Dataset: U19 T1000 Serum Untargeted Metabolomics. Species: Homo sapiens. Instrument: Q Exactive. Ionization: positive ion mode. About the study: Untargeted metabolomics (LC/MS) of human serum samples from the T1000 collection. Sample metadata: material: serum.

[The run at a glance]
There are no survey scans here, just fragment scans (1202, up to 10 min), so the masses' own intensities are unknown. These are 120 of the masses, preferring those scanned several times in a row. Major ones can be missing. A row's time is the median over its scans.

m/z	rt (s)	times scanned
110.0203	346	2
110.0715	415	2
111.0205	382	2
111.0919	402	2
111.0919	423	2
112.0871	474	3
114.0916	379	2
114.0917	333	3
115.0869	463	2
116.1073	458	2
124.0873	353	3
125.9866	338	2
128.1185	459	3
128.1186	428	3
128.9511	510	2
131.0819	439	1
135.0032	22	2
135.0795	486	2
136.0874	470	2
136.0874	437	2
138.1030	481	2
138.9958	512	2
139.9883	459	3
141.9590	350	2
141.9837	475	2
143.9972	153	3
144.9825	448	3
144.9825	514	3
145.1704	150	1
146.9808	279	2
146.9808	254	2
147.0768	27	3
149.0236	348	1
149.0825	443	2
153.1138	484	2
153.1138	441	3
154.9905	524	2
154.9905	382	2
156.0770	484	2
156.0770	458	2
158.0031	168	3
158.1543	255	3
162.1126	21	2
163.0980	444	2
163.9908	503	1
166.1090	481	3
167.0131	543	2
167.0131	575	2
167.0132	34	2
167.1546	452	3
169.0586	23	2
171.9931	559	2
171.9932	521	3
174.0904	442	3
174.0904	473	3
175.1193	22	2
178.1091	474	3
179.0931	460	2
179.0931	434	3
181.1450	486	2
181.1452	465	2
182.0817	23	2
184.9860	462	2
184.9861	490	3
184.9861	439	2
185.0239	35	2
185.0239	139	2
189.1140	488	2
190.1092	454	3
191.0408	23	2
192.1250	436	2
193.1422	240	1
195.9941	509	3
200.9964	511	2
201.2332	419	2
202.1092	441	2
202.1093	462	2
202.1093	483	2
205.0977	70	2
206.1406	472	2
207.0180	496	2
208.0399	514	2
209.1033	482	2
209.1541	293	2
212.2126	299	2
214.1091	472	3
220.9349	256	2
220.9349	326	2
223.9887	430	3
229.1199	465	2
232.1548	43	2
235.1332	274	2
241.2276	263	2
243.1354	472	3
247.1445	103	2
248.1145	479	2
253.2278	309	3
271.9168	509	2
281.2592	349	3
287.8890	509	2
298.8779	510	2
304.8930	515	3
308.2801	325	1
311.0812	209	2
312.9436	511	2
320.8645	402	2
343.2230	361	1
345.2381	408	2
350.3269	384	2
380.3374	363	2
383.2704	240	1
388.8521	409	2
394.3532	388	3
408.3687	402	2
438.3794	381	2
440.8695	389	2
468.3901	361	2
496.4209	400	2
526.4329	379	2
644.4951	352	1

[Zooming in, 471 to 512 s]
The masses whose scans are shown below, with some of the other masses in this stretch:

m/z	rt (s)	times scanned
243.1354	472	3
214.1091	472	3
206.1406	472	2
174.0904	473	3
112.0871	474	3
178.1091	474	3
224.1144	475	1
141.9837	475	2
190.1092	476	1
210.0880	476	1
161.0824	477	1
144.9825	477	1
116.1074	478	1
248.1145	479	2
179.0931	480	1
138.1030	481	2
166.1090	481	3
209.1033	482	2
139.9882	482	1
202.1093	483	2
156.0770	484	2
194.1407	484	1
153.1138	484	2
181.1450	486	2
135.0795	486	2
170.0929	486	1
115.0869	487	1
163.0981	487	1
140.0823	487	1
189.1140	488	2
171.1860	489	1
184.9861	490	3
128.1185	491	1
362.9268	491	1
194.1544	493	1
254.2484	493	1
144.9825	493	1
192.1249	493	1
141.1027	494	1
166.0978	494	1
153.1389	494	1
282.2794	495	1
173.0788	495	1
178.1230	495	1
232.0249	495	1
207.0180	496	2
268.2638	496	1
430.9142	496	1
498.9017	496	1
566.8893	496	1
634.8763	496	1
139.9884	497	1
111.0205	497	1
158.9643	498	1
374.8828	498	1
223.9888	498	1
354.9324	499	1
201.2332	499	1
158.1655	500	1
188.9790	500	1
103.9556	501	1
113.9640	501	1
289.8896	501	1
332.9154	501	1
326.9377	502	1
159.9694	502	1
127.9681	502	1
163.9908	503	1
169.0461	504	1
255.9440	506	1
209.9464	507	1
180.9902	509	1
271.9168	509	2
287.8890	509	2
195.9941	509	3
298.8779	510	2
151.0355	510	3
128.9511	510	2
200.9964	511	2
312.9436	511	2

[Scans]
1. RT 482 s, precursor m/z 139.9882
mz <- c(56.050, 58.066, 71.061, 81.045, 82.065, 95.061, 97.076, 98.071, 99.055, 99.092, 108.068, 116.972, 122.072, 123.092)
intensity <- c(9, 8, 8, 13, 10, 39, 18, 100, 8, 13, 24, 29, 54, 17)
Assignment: No confident match or formula.

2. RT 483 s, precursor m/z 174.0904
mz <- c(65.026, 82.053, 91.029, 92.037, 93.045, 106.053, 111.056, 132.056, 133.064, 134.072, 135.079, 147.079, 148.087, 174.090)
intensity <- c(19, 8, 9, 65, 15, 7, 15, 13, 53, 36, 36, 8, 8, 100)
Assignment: Mass differences fit HCN to 147.079. Fragments with one fitting formula: 134.072 C7H8N3+, 132.056 C7H6N3+.

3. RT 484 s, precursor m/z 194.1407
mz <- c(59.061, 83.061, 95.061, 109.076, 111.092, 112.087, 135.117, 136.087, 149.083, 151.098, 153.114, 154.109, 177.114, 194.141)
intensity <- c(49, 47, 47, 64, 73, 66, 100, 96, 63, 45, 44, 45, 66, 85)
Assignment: Tentative composition C9H16N5+. A better scan would help confirm this.
Peak assignments:
- 194.141 = C9H16N5+ precursor
- 154.109 = C6H12N5+ (C3H4 lost)
- 153.114 = C7H13N4+ (C2H3N lost)
- 151.098 = C7H11N4+ (C2H5N lost)
- 149.083 = C7H9N4+ (C2H7N lost)
- 136.087 = C7H10N3+ (C2H6N2 lost)
- 112.087 = C5H10N3+ (C4H6N2 lost)
- 111.092 = C6H11N2+ (C3H5N3 lost)
- 109.076 = C6H9N2+ (C3H7N3 lost)
- 95.061 = C5H7N2+ (C4H9N3 lost)
- 83.061 = C4H7N2+
- 59.061 = C2H7N2+

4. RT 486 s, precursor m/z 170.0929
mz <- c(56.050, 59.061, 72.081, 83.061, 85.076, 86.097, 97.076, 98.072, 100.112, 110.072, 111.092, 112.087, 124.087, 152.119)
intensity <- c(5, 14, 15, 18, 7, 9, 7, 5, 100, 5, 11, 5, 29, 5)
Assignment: Ion C7H12N3O2+, likely [M+H]+ of C7H11N3O2; structure open. Some main peaks are unassigned, so the spectrum may be mixed.

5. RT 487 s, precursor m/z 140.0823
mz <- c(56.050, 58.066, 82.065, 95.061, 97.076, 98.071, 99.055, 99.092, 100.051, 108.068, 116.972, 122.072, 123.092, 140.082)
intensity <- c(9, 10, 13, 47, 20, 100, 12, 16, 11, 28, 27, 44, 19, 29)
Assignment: Ion C6H10N3O+, likely [M+H]+ of C6H9N3O; structure open.
Peak assignments:
- 140.082 = C6H10N3O+ precursor
- 122.072 = C6H8N3+ (H2O lost)
- 100.051 = C3H6N3O+ (C3H4 lost)
- 99.055 = C4H7N2O+ (C2H3N lost)
- 98.071 = C4H8N3+ (C2H2O lost)
- 97.076 = C5H9N2+ (HNCO lost)
- 95.061 = C5H7N2+ (CH3NO lost)
- 82.065 = C5H8N+ (CH2N2O lost)
- 58.066 = C3H8N+ (C3H2N2O lost)
- 56.050 = C3H6N+ (C3H4N2O lost)

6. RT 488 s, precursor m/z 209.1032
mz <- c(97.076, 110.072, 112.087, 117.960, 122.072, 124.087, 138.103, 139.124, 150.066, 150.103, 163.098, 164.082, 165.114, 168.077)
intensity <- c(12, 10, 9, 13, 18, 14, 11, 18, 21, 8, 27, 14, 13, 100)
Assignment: Tentative composition C9H13N4O2+.
Peak assignments:
- 168.077 = C7H10N3O2+ (C2H3N lost)
- 165.114 = C8H13N4+ (CO2 lost)
- 164.082 = C8H10N3O+ (CH3NO lost)
- 163.098 = C8H11N4+ (CH2O2 lost)
- 150.103 = C8H12N3+ (CHNO2 lost)
- 150.066 = C7H8N3O+ (C2H5NO lost)
- 138.103 = C7H12N3+ (C2HNO2 lost)
- 124.087 = C6H10N3+ (C3H3NO2 lost)
- 122.072 = C6H8N3+ (C3H5NO2 lost)
- 112.087 = C5H10N3+ (C4H3NO2 lost)
- 110.072 = C5H8N3+ (C4H5NO2 lost)
- 97.076 = C5H9N2+

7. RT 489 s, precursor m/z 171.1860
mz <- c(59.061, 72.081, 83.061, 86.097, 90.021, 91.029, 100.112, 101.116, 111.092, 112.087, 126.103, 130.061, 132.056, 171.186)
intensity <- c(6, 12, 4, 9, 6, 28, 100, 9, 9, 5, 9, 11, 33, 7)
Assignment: Ion C10H23N2+, likely [M+H]+ of C10H22N2; structure open.
Peak assignments:
- 171.186 = C10H23N2+ precursor
- 100.112 = C6H14N+ (C4H9N lost)
- 86.097 = C5H12N+ (C5H11N lost)
- 72.081 = C4H10N+ (C6H13N lost)
- 59.061 = C2H7N2+

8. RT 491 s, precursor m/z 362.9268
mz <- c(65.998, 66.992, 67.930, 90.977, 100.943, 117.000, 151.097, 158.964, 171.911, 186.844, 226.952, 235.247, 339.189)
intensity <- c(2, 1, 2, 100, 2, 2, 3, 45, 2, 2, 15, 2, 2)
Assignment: Likely salt cluster ion.

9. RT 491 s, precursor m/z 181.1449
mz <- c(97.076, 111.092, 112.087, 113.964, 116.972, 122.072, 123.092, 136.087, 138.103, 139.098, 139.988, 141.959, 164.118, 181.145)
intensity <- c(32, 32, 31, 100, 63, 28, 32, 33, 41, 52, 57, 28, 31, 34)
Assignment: Ion formula C9H17N4+; adduct and structure open. A better scan would help confirm this.
Peak assignments:
- 181.145 = C9H17N4+ precursor
- 164.118 = C9H14N3+ (NH3 lost)
- 139.098 = C6H11N4+ (C3H6 lost)
- 138.103 = C7H12N3+ (C2H5N lost)
- 136.087 = C7H10N3+ (C2H7N lost)
- 123.092 = C7H11N2+ (C2H6N2 lost)
- 122.072 = C6H8N3+ (C3H9N lost)
- 112.087 = C5H10N3+ (C4H7N lost)
- 111.092 = C6H11N2+ (C3H6N2 lost)
- 97.076 = C5H9N2+ (C4H8N2 lost)

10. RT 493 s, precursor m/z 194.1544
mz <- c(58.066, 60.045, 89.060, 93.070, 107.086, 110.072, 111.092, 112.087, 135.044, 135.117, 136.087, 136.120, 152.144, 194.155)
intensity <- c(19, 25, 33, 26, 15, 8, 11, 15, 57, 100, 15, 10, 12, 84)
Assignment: Ion C12H20NO+, likely [M+H]+ of C12H19NO; structure open. A better scan would help confirm this.
Peak assignments:
- 194.155 = C12H20NO+ precursor
- 152.144 = C10H18N+ (C2H2O lost)
- 135.117 = C10H15+ (C2H5NO lost)
- 107.086 = C8H11+ (C4H9NO lost)
- 93.070 = C7H9+
- 60.045 = C2H6NO+
- 58.066 = C3H8N+

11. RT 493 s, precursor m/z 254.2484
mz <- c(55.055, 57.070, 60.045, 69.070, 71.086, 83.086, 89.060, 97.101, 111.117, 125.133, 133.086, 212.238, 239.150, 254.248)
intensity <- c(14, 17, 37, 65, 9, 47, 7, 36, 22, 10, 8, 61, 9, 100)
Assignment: Ion C16H32NO+, likely [M+H]+ of C16H31NO; structure open.
Peak assignments:
- 254.248 = C16H32NO+ precursor
- 212.238 = C14H30N+ (C2H2O lost)
- 125.133 = C9H17+
- 111.117 = C8H15+
- 97.101 = C7H13+
- 83.086 = C6H11+
- 71.086 = C5H11+
- 69.070 = C5H9+
- 60.045 = C2H6NO+
- 57.070 = C4H9+
- 55.055 = C4H7+

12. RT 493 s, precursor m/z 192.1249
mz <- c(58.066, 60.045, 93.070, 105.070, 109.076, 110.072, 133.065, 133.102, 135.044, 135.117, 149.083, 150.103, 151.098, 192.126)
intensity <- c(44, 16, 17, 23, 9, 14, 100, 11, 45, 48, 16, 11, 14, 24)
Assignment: Ion formula C9H14N5+; adduct and structure open. A better scan would help confirm this.

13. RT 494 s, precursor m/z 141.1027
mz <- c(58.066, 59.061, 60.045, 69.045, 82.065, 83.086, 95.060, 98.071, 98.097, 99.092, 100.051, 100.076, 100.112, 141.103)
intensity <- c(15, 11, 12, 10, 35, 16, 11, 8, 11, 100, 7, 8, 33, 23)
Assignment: Ion C7H13N2O+, likely [M+H]+ of C7H12N2O; structure open.
Peak assignments:
- 141.103 = C7H13N2O+ precursor
- 100.076 = C5H10NO+ (C2H3N lost)
- 99.092 = C5H11N2+ (C2H2O lost)
- 98.097 = C6H12N+ (HNCO lost)
- 95.060 = C5H7N2+ (C2H6O lost)
- 83.086 = C6H11+ (CH2N2O lost)
- 82.065 = C5H8N+ (C2H5NO lost)
- 69.045 = C3H5N2+ (C4H8O lost)
- 60.045 = C2H6NO+ (C5H7N lost)
- 59.061 = C2H7N2+ (C5H6O lost)
- 58.066 = C3H8N+ (C4H5NO lost)

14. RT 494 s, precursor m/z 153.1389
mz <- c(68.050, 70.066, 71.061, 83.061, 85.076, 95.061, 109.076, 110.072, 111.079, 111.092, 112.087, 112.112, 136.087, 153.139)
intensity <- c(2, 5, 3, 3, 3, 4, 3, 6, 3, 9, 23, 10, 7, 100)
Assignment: Ion formula C9H17N2+; adduct and structure open.
Peak assignments:
- 153.139 = C9H17N2+ precursor
- 112.112 = C7H14N+ (C2H3N lost)
- 111.092 = C6H11N2+ (C3H6 lost)
- 109.076 = C6H9N2+ (C3H8 lost)
- 95.061 = C5H7N2+ (C4H10 lost)
- 85.076 = C4H9N2+ (C5H8 lost)
- 83.061 = C4H7N2+ (C5H10 lost)
- 71.061 = C3H7N2+ (C6H10 lost)
- 70.066 = C4H8N+ (C5H9N lost)
- 68.050 = C4H6N+ (C5H11N lost)

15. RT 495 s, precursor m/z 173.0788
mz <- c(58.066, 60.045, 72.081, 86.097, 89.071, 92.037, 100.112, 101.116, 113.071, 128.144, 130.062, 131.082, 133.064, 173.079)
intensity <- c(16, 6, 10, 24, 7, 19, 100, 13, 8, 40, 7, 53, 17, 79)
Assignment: Fragments with one fitting formula: 131.082 C5H11N2O2+, 113.071 C5H9N2O+.

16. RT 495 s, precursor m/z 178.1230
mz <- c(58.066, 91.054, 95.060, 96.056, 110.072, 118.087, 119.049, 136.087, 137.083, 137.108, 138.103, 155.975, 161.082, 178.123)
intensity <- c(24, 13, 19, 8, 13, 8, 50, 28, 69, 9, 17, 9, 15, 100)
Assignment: Ion formula C11H16NO+; adduct and structure open. A better scan would help confirm this.

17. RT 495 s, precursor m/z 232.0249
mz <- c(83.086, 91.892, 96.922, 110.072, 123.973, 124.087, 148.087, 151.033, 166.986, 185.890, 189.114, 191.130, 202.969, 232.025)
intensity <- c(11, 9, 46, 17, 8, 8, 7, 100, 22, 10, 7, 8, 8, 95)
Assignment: Unassigned.

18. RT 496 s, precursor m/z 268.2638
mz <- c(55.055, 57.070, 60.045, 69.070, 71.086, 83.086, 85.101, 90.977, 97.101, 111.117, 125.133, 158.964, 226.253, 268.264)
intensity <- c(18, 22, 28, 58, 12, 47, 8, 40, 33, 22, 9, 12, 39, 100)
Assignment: Tentative composition C17H34NO+.
Peak assignments:
- 268.264 = C17H34NO+ precursor
- 226.253 = C15H32N+ (C2H2O lost)
- 125.133 = C9H17+
- 111.117 = C8H15+
- 97.101 = C7H13+
- 85.101 = C6H13+
- 83.086 = C6H11+
- 71.086 = C5H11+
- 69.070 = C5H9+
- 60.045 = C2H6NO+
- 57.070 = C4H9+
- 55.055 = C4H7+

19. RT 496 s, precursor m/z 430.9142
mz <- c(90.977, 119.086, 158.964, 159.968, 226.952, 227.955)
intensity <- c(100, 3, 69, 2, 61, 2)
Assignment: Likely salt cluster ion.

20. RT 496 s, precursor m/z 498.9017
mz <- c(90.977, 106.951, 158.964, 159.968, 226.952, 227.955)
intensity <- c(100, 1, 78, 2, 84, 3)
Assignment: Likely salt cluster ion.

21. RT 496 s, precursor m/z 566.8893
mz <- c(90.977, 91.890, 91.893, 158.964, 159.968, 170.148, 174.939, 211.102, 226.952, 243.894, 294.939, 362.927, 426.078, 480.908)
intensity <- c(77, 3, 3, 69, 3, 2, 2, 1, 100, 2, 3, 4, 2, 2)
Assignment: Likely salt cluster ion.

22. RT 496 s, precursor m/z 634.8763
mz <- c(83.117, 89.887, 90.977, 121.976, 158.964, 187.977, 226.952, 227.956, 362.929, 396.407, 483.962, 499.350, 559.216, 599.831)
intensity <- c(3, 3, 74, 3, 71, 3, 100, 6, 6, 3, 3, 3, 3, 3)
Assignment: Likely salt cluster ion.

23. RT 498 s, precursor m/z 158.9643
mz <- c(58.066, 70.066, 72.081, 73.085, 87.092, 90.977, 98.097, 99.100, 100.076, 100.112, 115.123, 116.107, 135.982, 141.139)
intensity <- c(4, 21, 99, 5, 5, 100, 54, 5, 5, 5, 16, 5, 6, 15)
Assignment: Likely salt cluster ion. A better scan would help confirm this.

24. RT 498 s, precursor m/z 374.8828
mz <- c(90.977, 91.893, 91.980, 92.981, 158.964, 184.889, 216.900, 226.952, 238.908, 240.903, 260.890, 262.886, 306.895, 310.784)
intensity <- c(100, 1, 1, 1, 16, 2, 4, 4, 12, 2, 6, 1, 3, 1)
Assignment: Likely inorganic or metal-containing ion.

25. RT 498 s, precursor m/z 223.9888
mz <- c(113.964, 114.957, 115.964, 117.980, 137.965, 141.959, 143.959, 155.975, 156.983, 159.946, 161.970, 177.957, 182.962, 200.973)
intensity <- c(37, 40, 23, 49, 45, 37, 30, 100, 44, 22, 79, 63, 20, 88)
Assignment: Likely inorganic or metal-containing ion.

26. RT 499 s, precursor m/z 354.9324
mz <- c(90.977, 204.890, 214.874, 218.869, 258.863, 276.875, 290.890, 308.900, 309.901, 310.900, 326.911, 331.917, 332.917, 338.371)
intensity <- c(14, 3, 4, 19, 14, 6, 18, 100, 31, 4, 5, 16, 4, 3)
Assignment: Likely inorganic or metal-containing ion.

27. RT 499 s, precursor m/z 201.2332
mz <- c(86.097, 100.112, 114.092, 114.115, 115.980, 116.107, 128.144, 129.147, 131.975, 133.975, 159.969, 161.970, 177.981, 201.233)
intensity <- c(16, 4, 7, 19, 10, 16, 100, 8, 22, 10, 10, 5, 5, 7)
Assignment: Ion C12H29N2+, likely [M+H]+ of C12H28N2; structure open. Likely class: Organonitrogen compounds.
Peak assignments:
- 201.233 = C12H29N2+ precursor
- 128.144 = C8H18N+ (C4H11N lost)
- 100.112 = C6H14N+
- 86.097 = C5H12N+
Ranked candidates for C12H28N2 [M+H]+:
- N,N,N',N'-tetraethylbutane-1,4-diamine, CCN(CC)CCCCN(CC)CC 0.13
- other 0.87

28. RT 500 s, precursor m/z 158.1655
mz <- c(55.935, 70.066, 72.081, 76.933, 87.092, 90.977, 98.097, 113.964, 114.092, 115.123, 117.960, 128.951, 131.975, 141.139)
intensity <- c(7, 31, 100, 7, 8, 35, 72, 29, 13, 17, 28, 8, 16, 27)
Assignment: Ion C8H20N3+, likely [M+H]+ of C8H19N3; structure open. A better scan would help confirm this.
Peak assignments:
- 141.139 = C8H17N2+ (NH3 lost)
- 115.123 = C6H15N2+ (C2H5N lost)
- 98.097 = C6H12N+ (C2H8N2 lost)
- 87.092 = C4H11N2+ (C4H9N lost)
- 72.081 = C4H10N+ (C4H10N2 lost)
- 70.066 = C4H8N+ (C4H12N2 lost)
Ranked candidates for C8H19N3 [M+H]+:
- 1,4,7-Triazacycloundecane, C1CCNCCNCCNC1 0.18
- 1,4,8-triazacycloundecane, C1CNCCCNCCNC1 0.03
- other 0.79

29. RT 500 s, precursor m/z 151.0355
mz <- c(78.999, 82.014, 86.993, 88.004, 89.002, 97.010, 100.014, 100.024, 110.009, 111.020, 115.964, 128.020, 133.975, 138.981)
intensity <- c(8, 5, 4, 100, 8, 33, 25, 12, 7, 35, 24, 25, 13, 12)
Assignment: Reads as magnesium adduct ion (MgC5H7N2O2+). A better scan would help confirm this.

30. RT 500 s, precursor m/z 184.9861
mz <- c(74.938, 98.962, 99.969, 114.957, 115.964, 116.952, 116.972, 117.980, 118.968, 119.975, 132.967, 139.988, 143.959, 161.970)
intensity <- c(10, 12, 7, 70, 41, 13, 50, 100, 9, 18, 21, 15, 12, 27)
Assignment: Likely inorganic or metal-containing ion.

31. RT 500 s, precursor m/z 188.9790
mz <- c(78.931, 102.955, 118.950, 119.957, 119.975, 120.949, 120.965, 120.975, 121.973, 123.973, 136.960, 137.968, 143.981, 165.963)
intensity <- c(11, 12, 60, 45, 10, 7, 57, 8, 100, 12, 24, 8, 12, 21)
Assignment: Likely inorganic or metal-containing ion.

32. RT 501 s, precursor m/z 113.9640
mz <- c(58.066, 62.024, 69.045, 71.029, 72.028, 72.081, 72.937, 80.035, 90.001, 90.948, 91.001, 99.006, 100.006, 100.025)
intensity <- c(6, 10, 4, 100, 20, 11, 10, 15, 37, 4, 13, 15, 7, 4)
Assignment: No annotation.

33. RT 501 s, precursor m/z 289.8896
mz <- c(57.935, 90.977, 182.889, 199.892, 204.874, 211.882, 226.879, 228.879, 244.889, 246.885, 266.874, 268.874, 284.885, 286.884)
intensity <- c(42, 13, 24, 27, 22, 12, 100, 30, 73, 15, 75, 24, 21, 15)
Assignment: Likely inorganic or metal-containing ion.

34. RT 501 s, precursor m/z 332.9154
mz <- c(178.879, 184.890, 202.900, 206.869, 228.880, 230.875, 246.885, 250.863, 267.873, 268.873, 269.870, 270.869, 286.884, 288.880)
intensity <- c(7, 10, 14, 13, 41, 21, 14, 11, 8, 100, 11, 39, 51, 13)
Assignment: Likely inorganic or metal-containing ion.

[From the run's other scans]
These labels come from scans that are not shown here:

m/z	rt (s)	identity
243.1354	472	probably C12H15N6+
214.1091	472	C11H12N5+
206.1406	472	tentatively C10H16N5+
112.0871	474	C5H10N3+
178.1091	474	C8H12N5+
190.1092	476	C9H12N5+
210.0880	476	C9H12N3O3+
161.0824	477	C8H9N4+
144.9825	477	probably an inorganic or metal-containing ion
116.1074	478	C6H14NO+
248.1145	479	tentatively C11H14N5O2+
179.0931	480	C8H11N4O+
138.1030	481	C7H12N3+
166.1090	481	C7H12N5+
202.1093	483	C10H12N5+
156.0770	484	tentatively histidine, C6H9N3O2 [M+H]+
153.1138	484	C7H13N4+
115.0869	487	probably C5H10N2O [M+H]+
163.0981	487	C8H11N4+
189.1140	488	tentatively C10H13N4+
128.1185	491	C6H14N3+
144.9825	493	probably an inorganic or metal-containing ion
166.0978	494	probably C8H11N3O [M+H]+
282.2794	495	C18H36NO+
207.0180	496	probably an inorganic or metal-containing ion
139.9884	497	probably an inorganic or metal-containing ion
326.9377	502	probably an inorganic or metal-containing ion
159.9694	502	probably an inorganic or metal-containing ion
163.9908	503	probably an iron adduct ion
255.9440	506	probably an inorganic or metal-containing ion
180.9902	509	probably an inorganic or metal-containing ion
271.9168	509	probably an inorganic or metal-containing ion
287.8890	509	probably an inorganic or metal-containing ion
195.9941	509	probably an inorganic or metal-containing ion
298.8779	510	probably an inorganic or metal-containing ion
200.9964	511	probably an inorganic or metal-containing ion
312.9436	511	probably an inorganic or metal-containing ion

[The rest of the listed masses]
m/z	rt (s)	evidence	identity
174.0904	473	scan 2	unlabelled
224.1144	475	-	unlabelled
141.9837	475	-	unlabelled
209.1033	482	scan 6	tentatively C9H13N4O2+
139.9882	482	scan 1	unlabelled
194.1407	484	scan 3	tentatively C9H16N5+
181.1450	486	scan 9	probably C9H17N4+
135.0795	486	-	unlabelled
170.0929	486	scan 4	probably C7H11N3O2 [M+H]+ (the spectrum may be mixed)
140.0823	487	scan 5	probably C6H9N3O [M+H]+
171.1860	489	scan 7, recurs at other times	probably C10H22N2 [M+H]+ (perhaps background, or a peak's tail)
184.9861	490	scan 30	probably an inorganic or metal-containing ion
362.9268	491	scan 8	probably a salt cluster ion
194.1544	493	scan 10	probably C12H19NO [M+H]+
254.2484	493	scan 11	probably C16H31NO [M+H]+
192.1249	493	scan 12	probably C9H14N5+
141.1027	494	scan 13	probably C7H12N2O [M+H]+
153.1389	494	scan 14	C9H17N2+
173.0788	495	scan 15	unlabelled
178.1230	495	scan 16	probably C11H16NO+
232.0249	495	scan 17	unlabelled
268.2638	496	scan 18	tentatively C17H34NO+
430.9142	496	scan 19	probably a salt cluster ion
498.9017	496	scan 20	probably a salt cluster ion
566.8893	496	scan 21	probably a salt cluster ion
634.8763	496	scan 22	probably a salt cluster ion
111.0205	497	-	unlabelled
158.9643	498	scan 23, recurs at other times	probably a salt cluster ion (perhaps background, or a peak's tail)
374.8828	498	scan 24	probably an inorganic or metal-containing ion
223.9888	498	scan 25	probably an inorganic or metal-containing ion
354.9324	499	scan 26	probably an inorganic or metal-containing ion
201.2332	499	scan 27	probably C12H28N2 [M+H]+
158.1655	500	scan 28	probably C8H19N3 [M+H]+
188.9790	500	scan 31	probably an inorganic or metal-containing ion
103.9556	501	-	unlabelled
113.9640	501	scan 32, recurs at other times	unlabelled (perhaps background, or a peak's tail)
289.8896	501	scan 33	probably an inorganic or metal-containing ion
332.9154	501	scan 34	probably an inorganic or metal-containing ion
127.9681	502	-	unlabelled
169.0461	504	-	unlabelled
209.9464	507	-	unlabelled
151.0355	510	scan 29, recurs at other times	probably a magnesium adduct ion (perhaps background, or a peak's tail)
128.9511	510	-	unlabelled